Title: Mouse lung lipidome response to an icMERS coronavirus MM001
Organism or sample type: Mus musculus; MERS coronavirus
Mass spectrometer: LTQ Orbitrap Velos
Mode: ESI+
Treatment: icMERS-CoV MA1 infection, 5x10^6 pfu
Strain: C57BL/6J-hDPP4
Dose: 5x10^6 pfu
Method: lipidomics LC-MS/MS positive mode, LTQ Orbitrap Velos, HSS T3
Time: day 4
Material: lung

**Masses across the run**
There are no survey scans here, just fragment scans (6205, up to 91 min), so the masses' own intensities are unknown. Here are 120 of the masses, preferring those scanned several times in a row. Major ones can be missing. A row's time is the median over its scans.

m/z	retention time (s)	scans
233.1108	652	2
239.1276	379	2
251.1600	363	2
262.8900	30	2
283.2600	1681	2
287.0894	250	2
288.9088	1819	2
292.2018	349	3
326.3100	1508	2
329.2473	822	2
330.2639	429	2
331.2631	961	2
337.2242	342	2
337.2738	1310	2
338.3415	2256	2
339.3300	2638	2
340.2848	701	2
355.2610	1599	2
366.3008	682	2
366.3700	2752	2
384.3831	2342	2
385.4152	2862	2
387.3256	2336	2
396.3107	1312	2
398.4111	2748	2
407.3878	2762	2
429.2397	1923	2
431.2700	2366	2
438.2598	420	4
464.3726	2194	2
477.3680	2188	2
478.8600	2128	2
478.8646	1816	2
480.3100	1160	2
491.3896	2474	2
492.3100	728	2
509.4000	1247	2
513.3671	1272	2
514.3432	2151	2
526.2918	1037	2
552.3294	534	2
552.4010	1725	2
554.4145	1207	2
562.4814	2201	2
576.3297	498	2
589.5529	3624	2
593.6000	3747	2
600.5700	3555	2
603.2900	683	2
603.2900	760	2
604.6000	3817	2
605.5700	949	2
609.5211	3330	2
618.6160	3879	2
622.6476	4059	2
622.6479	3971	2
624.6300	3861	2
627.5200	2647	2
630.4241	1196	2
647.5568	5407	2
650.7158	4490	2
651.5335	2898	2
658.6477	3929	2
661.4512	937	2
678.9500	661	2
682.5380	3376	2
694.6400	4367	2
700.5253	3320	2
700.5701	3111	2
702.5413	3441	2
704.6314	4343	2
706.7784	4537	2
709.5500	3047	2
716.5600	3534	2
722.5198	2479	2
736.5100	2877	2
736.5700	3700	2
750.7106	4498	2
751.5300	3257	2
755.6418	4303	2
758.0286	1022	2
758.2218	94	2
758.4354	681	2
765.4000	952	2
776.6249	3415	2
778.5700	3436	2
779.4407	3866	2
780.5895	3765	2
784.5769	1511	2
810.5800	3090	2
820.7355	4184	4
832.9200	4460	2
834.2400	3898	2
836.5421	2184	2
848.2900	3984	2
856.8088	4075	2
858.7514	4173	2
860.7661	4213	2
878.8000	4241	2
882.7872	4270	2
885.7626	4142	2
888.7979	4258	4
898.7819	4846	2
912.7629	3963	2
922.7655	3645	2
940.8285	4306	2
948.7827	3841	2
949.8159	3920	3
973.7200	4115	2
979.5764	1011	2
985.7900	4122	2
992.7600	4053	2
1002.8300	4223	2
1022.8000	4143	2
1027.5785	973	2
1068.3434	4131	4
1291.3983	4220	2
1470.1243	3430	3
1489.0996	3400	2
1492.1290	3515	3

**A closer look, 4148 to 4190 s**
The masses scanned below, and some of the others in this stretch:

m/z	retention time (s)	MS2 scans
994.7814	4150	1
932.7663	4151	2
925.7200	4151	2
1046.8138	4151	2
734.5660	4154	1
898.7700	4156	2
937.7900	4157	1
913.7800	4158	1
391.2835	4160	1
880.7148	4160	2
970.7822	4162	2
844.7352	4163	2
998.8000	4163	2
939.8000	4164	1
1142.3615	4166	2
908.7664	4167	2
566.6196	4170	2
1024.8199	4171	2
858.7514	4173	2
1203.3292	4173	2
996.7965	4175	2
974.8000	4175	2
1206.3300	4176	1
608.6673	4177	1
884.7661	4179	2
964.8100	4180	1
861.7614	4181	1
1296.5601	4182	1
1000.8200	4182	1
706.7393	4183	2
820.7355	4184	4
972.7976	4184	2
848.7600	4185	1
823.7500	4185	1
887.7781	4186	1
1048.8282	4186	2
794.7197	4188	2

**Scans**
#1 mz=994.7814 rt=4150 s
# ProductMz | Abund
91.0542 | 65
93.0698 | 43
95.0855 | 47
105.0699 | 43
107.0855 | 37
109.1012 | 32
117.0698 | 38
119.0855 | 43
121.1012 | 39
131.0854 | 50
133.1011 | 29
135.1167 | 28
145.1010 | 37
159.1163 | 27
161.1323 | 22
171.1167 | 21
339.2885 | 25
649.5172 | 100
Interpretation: triacylglycerol; TG 62:13; C65H100O6; [M+NH4]+.
Assigned peaks:
m/z 91.0542 C7H7+
m/z 93.0698 C7H9+
m/z 95.0855 C7H11+
m/z 105.0699 C8H9+
m/z 107.0855 C8H11+
m/z 109.1012 C8H13+
m/z 117.0698 C9H9+
m/z 119.0855 C9H11+
m/z 121.1012 C9H13+
m/z 131.0854 C10H11+
m/z 133.1011 C10H13+
m/z 135.1167 C10H15+
m/z 145.1010 C11H13+
m/z 159.1163 C12H15+
m/z 161.1323 C12H17+
m/z 171.1167 C13H15+
m/z 339.2885 C21H39O3+
m/z 649.5172 C43H69O4+

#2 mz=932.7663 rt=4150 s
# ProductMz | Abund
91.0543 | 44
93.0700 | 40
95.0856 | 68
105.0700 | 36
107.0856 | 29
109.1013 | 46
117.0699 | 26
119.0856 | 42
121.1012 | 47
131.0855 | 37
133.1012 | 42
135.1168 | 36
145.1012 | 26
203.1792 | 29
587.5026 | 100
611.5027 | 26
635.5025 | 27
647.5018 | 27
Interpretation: Level 3: TG 57:9 | C60H98O6 | [M+NH4]+.
Assigned peaks:
m/z 91.0543 C7H7+
m/z 93.0700 C7H9+
m/z 95.0856 C7H11+
m/z 105.0700 C8H9+
m/z 107.0856 C8H11+
m/z 109.1013 C8H13+
m/z 117.0699 C9H9+
m/z 119.0856 C9H11+
m/z 121.1012 C9H13+
m/z 131.0855 C10H11+
m/z 133.1012 C10H13+
m/z 135.1168 C10H15+
m/z 145.1012 C11H13+
m/z 203.1792 C15H23+
m/z 587.5026 C38H67O4+
m/z 611.5027 C40H67O4+
m/z 635.5025 C42H67O4+
m/z 647.5018 C43H67O4+

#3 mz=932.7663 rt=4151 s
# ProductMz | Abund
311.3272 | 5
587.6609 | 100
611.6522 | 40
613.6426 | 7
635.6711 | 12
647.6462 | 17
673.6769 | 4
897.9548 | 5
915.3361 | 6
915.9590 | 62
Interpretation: Best ion formula, uncertain: C60H102NO6+.

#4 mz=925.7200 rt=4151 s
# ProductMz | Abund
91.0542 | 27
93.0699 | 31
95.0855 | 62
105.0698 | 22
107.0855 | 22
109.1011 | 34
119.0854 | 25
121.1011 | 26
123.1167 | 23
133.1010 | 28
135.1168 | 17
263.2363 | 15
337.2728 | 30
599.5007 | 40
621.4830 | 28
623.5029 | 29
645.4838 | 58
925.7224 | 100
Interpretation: Best ion formula, uncertain: C59H98NaO6+.
Assigned peaks:
m/z 91.0542 C7H7+
m/z 93.0699 C7H9+
m/z 95.0855 C7H11+
m/z 105.0698 C8H9+
m/z 107.0855 C8H11+
m/z 109.1011 C8H13+
m/z 119.0854 C9H11+
m/z 121.1011 C9H13+
m/z 123.1167 C9H15+
m/z 133.1010 C10H13+
m/z 135.1168 C10H15+
m/z 925.7224 C59H98NaO6+ (precursor)

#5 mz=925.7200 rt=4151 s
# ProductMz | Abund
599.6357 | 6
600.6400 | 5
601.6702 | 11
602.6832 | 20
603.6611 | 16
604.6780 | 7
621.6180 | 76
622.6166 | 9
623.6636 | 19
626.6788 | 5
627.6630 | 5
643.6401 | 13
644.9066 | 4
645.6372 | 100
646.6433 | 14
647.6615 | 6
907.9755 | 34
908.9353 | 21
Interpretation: Ion C59H98NaO6+, likely [M+Na]+ of C59H98O6; structure open. Estimated probability 0.92. Class: Glycerolipids. A better scan would help confirm this.
Assigned peaks:
m/z 621.6180 C41H81O3+
m/z 645.6372 C47H81+

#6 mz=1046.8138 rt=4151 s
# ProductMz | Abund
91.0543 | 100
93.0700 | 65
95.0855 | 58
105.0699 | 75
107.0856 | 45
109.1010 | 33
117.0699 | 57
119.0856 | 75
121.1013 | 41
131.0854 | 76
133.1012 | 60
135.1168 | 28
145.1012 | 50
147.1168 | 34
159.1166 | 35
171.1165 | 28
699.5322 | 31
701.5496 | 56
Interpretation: Ion C69H108NO6+, likely [M+NH4]+ of C69H104O6; structure open. Estimated probability 0.88.
Assigned peaks:
m/z 91.0543 C7H7+
m/z 93.0700 C7H9+
m/z 95.0855 C7H11+
m/z 105.0699 C8H9+
m/z 107.0856 C8H11+
m/z 109.1010 C8H13+
m/z 117.0699 C9H9+
m/z 119.0856 C9H11+
m/z 121.1013 C9H13+
m/z 131.0854 C10H11+
m/z 133.1012 C10H13+
m/z 135.1168 C10H15+
m/z 145.1012 C11H13+
m/z 147.1168 C11H15+
m/z 159.1166 C12H15+
m/z 171.1165 C13H15+
m/z 699.5322 C47H71O4+
m/z 701.5496 C47H73O4+

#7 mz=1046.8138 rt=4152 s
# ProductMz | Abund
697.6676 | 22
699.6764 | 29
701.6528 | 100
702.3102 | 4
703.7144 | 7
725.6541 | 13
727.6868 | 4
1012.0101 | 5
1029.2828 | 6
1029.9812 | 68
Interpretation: Best ion formula, uncertain: C69H108NO6+. A better scan would help confirm this. Estimated probability 0.87.
Assigned peaks:
m/z 699.6764 C51H87+
m/z 703.7144 C51H91+

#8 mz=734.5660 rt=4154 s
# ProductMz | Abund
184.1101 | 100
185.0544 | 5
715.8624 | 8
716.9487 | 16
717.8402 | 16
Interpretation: Best ion formula, uncertain: C40H81NO8P+. Estimated probability 0.90. Class: Glycerophospholipids.
Assigned peaks:
m/z 184.1101 C6H19NO3P+

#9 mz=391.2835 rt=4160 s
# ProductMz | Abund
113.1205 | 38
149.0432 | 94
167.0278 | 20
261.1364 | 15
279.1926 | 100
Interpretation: Reads as siloxane background ion. Estimated probability 0.95.

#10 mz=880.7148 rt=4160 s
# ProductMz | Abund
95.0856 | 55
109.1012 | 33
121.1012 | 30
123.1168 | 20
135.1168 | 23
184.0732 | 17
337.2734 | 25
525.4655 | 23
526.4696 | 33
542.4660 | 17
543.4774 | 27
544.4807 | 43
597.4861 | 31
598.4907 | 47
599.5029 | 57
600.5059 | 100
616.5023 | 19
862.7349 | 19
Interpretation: Small ions: 135.1168 C10H15+, 123.1168 C9H15+, 121.1012 C9H13+, 109.1012 C8H13+, 95.0856 C7H11+. No confident formula. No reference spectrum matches.

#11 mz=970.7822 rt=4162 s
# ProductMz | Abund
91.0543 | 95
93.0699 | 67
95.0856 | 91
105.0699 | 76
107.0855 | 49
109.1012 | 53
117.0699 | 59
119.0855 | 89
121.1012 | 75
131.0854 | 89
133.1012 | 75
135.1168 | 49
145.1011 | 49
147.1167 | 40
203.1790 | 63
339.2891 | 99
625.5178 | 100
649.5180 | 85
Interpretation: triacylglycerol; TG 60:11; C63H100O6; [M+NH4]+.
Assigned peaks:
m/z 91.0543 C7H7+
m/z 93.0699 C7H9+
m/z 95.0856 C7H11+
m/z 105.0699 C8H9+
m/z 107.0855 C8H11+
m/z 109.1012 C8H13+
m/z 117.0699 C9H9+
m/z 119.0855 C9H11+
m/z 121.1012 C9H13+
m/z 131.0854 C10H11+
m/z 133.1012 C10H13+
m/z 135.1168 C10H15+
m/z 145.1011 C11H13+
m/z 147.1167 C11H15+
m/z 203.1790 C15H23+
m/z 339.2891 C21H39O3+
m/z 625.5178 C41H69O4+
m/z 649.5180 C43H69O4+

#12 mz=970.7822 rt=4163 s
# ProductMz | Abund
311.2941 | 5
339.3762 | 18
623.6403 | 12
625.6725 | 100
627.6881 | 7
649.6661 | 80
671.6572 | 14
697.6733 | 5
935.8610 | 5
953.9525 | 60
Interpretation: Best ion formula, uncertain: C63H104NO6+.

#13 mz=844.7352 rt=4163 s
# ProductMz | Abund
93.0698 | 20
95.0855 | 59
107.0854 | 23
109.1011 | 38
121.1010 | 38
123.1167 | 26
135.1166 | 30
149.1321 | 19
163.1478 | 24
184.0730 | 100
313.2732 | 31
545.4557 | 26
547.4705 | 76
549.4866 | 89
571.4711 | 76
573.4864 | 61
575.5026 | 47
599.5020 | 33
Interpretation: triacylglycerol; TG 50:4; C53H94O6; [M+NH4]+.
Assigned peaks:
m/z 93.0698 C7H9+
m/z 95.0855 C7H11+
m/z 107.0854 C8H11+
m/z 109.1011 C8H13+
m/z 121.1010 C9H13+
m/z 123.1167 C9H15+
m/z 135.1166 C10H15+
m/z 149.1321 C11H17+
m/z 163.1478 C12H19+
m/z 313.2732 C19H37O3+
m/z 545.4557 C35H61O4+
m/z 547.4705 C35H63O4+
m/z 549.4866 C35H65O4+
m/z 571.4711 C37H63O4+
m/z 573.4864 C37H65O4+
m/z 575.5026 C37H67O4+
m/z 599.5020 C39H67O4+

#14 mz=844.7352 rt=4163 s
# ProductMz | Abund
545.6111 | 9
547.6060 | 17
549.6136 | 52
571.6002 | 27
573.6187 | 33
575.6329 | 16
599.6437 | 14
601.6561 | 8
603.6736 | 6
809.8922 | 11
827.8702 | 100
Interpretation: The ion is C53H98NO6+. A better scan would help confirm this.

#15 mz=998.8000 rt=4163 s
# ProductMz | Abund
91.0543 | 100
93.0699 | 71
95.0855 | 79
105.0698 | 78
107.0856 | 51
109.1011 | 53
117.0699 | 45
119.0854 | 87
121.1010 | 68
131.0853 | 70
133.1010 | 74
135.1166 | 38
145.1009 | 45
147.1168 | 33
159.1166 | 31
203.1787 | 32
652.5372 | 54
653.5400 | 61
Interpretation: Small ions: 159.1166 C12H15+, 147.1168 C11H15+, 145.1009 C11H13+, 135.1166 C10H15+, 133.1010 C10H13+, 131.0853 C10H11+, 121.1010 C9H13+, 119.0854 C9H11+, 117.0699 C9H9+, 109.1011 C8H13+, 107.0856 C8H11+, 105.0698 C8H9+, 95.0855 C7H11+, 93.0699 C7H9+, 91.0543 C7H7+. Often a marker: 91.0543 (benzyl or tropylium); isomers are possible. No confident formula. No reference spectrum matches.

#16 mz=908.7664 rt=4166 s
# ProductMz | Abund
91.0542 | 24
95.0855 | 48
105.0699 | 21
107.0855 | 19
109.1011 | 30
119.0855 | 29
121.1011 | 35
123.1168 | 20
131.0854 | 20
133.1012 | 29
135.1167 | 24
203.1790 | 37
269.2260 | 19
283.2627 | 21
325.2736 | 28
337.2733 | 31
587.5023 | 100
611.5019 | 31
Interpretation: triacylglycerol; TG 55:7; C58H98O6; [M+NH4]+. Sum composition; the individual chains are not resolved.
Assigned peaks:
m/z 91.0542 C7H7+
m/z 95.0855 C7H11+
m/z 105.0699 C8H9+
m/z 107.0855 C8H11+
m/z 109.1011 C8H13+
m/z 119.0855 C9H11+
m/z 121.1011 C9H13+
m/z 123.1168 C9H15+
m/z 131.0854 C10H11+
m/z 133.1012 C10H13+
m/z 135.1167 C10H15+
m/z 203.1790 C15H23+
m/z 269.2260 C20H29+
m/z 283.2627 C18H35O2+
m/z 325.2736 C20H37O3+
m/z 337.2733 C21H37O3+
m/z 587.5023 C38H67O4+
m/z 611.5019 C40H67O4+

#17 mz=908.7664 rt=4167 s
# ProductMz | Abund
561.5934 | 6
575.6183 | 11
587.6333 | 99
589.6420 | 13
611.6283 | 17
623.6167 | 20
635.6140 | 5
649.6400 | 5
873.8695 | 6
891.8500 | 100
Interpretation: Best ion formula, uncertain: C58H102NO6+.

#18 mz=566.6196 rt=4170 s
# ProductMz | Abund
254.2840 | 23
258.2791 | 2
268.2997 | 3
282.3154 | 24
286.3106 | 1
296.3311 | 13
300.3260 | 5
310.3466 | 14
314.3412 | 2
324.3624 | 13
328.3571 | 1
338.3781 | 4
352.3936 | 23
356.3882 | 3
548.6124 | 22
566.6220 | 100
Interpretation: Ion C38H80NO+, likely [M+H]+ of C38H79NO; structure open. Estimated probability 0.95.
Assigned peaks:
m/z 254.2840 C17H36N+
m/z 258.2791 C16H36NO+
m/z 268.2997 C18H38N+
m/z 282.3154 C19H40N+
m/z 286.3106 C18H40NO+
m/z 296.3311 C20H42N+
m/z 300.3260 C19H42NO+
m/z 310.3466 C21H44N+
m/z 314.3412 C20H44NO+
m/z 324.3624 C22H46N+
m/z 328.3571 C21H46NO+
m/z 338.3781 C23H48N+
m/z 352.3936 C24H50N+
m/z 356.3882 C23H50NO+
m/z 548.6124 C38H78N+ loss of H2O
m/z 566.6220 C38H80NO+ (precursor)

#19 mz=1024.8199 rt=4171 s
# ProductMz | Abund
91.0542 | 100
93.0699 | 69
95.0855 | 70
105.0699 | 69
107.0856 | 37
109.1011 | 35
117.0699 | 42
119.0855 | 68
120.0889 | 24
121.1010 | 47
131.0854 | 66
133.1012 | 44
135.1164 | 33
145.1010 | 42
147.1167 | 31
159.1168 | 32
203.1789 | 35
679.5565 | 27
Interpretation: Best ion formula, uncertain: C67H110NO6+. Estimated probability 0.83.
Assigned peaks:
m/z 91.0542 C7H7+
m/z 93.0699 C7H9+
m/z 95.0855 C7H11+
m/z 105.0699 C8H9+
m/z 107.0856 C8H11+
m/z 109.1011 C8H13+
m/z 117.0699 C9H9+
m/z 119.0855 C9H11+
m/z 121.1010 C9H13+
m/z 131.0854 C10H11+
m/z 133.1012 C10H13+
m/z 135.1164 C10H15+
m/z 145.1010 C11H13+
m/z 147.1167 C11H15+
m/z 159.1168 C12H15+
m/z 203.1789 C15H23+
m/z 679.5565 C44H73NO4+•

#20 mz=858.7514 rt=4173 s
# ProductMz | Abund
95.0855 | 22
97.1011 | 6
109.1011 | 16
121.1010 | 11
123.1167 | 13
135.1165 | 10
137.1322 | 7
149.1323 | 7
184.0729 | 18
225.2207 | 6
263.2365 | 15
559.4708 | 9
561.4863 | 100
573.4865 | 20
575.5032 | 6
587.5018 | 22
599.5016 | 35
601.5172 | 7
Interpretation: Level 3: TG 51:4 | C54H96O6 | [M+NH4]+. Only the total of carbons and double bonds is known.
Assigned peaks:
m/z 95.0855 C7H11+
m/z 97.1011 C7H13+
m/z 109.1011 C8H13+
m/z 121.1010 C9H13+
m/z 123.1167 C9H15+
m/z 135.1165 C10H15+
m/z 137.1322 C10H17+
m/z 149.1323 C11H17+
m/z 225.2207 C15H29O+
m/z 263.2365 C18H31O+
m/z 559.4708 C36H63O4+
m/z 561.4863 C36H65O4+
m/z 573.4865 C37H65O4+
m/z 575.5032 C37H67O4+
m/z 587.5018 C38H67O4+
m/z 599.5016 C39H67O4+
m/z 601.5172 C39H69O4+

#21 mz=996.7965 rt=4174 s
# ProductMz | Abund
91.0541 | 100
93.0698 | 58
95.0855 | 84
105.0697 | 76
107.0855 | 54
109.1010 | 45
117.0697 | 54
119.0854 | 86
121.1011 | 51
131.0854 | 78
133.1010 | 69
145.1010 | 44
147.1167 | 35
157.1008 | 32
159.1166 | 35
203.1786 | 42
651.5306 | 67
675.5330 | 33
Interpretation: Best ion formula, uncertain: C65H106NO6+.
Assigned peaks:
m/z 91.0541 C7H7+
m/z 93.0698 C7H9+
m/z 95.0855 C7H11+
m/z 105.0697 C8H9+
m/z 107.0855 C8H11+
m/z 109.1010 C8H13+
m/z 117.0697 C9H9+
m/z 119.0854 C9H11+
m/z 121.1011 C9H13+
m/z 131.0854 C10H11+
m/z 133.1010 C10H13+
m/z 145.1010 C11H13+
m/z 147.1167 C11H15+
m/z 157.1008 C12H13+
m/z 159.1166 C12H15+
m/z 203.1786 C15H23+
m/z 651.5306 C43H71O4+
m/z 675.5330 C45H71O4+

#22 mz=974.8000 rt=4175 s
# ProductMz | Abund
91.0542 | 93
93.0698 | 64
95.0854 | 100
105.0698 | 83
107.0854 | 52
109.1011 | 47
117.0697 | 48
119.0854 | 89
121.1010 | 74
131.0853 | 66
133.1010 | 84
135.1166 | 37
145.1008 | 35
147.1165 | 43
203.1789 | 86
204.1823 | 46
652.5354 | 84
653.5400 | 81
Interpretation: Small ions: 147.1165 C11H15+, 145.1008 C11H13+, 135.1166 C10H15+, 133.1010 C10H13+, 131.0853 C10H11+, 121.1010 C9H13+, 119.0854 C9H11+, 117.0697 C9H9+, 109.1011 C8H13+, 107.0854 C8H11+, 105.0698 C8H9+, 95.0854 C7H11+, 93.0698 C7H9+, 91.0542 C7H7+. Often a marker: 91.0542 (benzyl or tropylium); isomers are possible. No confident formula. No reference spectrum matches.

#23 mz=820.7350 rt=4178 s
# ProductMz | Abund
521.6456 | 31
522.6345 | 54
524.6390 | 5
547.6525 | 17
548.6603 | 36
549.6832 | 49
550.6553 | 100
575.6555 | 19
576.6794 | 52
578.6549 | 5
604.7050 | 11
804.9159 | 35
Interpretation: The ion is C51H98NO6+. A better scan would help confirm this.

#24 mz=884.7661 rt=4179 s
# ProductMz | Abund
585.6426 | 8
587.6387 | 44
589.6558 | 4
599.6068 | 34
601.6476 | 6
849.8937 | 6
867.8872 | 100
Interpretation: Best ion formula, uncertain: C56H102NO6+. Some main peaks are unassigned, so the spectrum may be mixed.

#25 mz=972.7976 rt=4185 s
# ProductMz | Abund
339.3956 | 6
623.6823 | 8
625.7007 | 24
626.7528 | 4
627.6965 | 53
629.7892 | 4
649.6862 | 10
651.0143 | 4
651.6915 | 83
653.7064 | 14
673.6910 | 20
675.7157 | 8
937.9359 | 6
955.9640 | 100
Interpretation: Best ion formula, uncertain: C63H106NO6+.

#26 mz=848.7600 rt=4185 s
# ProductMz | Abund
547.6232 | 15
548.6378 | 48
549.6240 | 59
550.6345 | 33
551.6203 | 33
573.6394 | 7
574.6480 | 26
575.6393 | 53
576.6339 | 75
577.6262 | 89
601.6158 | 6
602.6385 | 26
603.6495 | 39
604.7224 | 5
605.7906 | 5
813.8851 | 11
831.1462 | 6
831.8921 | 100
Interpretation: Best ion formula, uncertain: C53H100NO6+. The selected precursor is its M+2 isotope peak.

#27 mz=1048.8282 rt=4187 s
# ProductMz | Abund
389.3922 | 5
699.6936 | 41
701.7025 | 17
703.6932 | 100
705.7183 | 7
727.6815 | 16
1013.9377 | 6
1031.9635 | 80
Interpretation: Best ion formula, uncertain: C69H110NO6+. A better scan would help confirm this. Estimated probability 0.72.
Assigned peaks:
m/z 699.6936 C47H89NO2+•
m/z 703.6932 C47H91O3+
m/z 727.6815 C45H91O6+

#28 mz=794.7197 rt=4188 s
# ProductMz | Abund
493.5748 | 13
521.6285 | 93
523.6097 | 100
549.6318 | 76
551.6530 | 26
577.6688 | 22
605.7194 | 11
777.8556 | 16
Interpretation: Best ion formula, uncertain: C49H96NO6+.

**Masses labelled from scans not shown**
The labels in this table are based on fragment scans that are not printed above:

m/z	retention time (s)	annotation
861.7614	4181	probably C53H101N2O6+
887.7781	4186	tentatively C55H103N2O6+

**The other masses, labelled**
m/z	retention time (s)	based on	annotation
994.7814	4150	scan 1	TG 62:13, C65H100O6 [M+NH4]+
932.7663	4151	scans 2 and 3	TG 57:9, C60H98O6 [M+NH4]+
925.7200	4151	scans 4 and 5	probably C59H98O6 [M+Na]+
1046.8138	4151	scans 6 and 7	probably C69H104O6 [M+NH4]+
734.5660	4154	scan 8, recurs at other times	tentatively C40H81NO8P+ (perhaps background, or a peak's tail)
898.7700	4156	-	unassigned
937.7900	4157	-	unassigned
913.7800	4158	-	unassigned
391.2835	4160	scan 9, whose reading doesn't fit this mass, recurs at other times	unassigned (perhaps background, or a peak's tail)
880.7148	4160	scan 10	unassigned
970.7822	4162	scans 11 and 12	TG 60:11, C63H100O6 [M+NH4]+
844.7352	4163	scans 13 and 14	TG 50:4, C53H94O6 [M+NH4]+
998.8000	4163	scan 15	unassigned
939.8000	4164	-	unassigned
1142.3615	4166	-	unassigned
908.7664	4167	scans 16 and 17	TG 55:7, C58H98O6 [M+NH4]+
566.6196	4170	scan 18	probably C38H79NO [M+H]+
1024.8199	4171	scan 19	tentatively C67H110NO6+
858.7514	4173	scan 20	TG 51:4, C54H96O6 [M+NH4]+
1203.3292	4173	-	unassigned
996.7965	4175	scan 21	tentatively C65H106NO6+
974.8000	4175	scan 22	unassigned
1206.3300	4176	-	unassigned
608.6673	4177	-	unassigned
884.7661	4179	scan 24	tentatively C56H102NO6+ (the spectrum may be mixed)
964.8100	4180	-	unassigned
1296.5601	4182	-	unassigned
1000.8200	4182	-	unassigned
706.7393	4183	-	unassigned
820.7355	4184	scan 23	probably C51H98NO6+
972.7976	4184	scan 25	tentatively C63H106NO6+
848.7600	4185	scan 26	perhaps an isotope peak of C53H100NO6+
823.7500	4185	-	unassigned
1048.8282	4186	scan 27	tentatively C69H110NO6+
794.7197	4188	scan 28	tentatively C49H96NO6+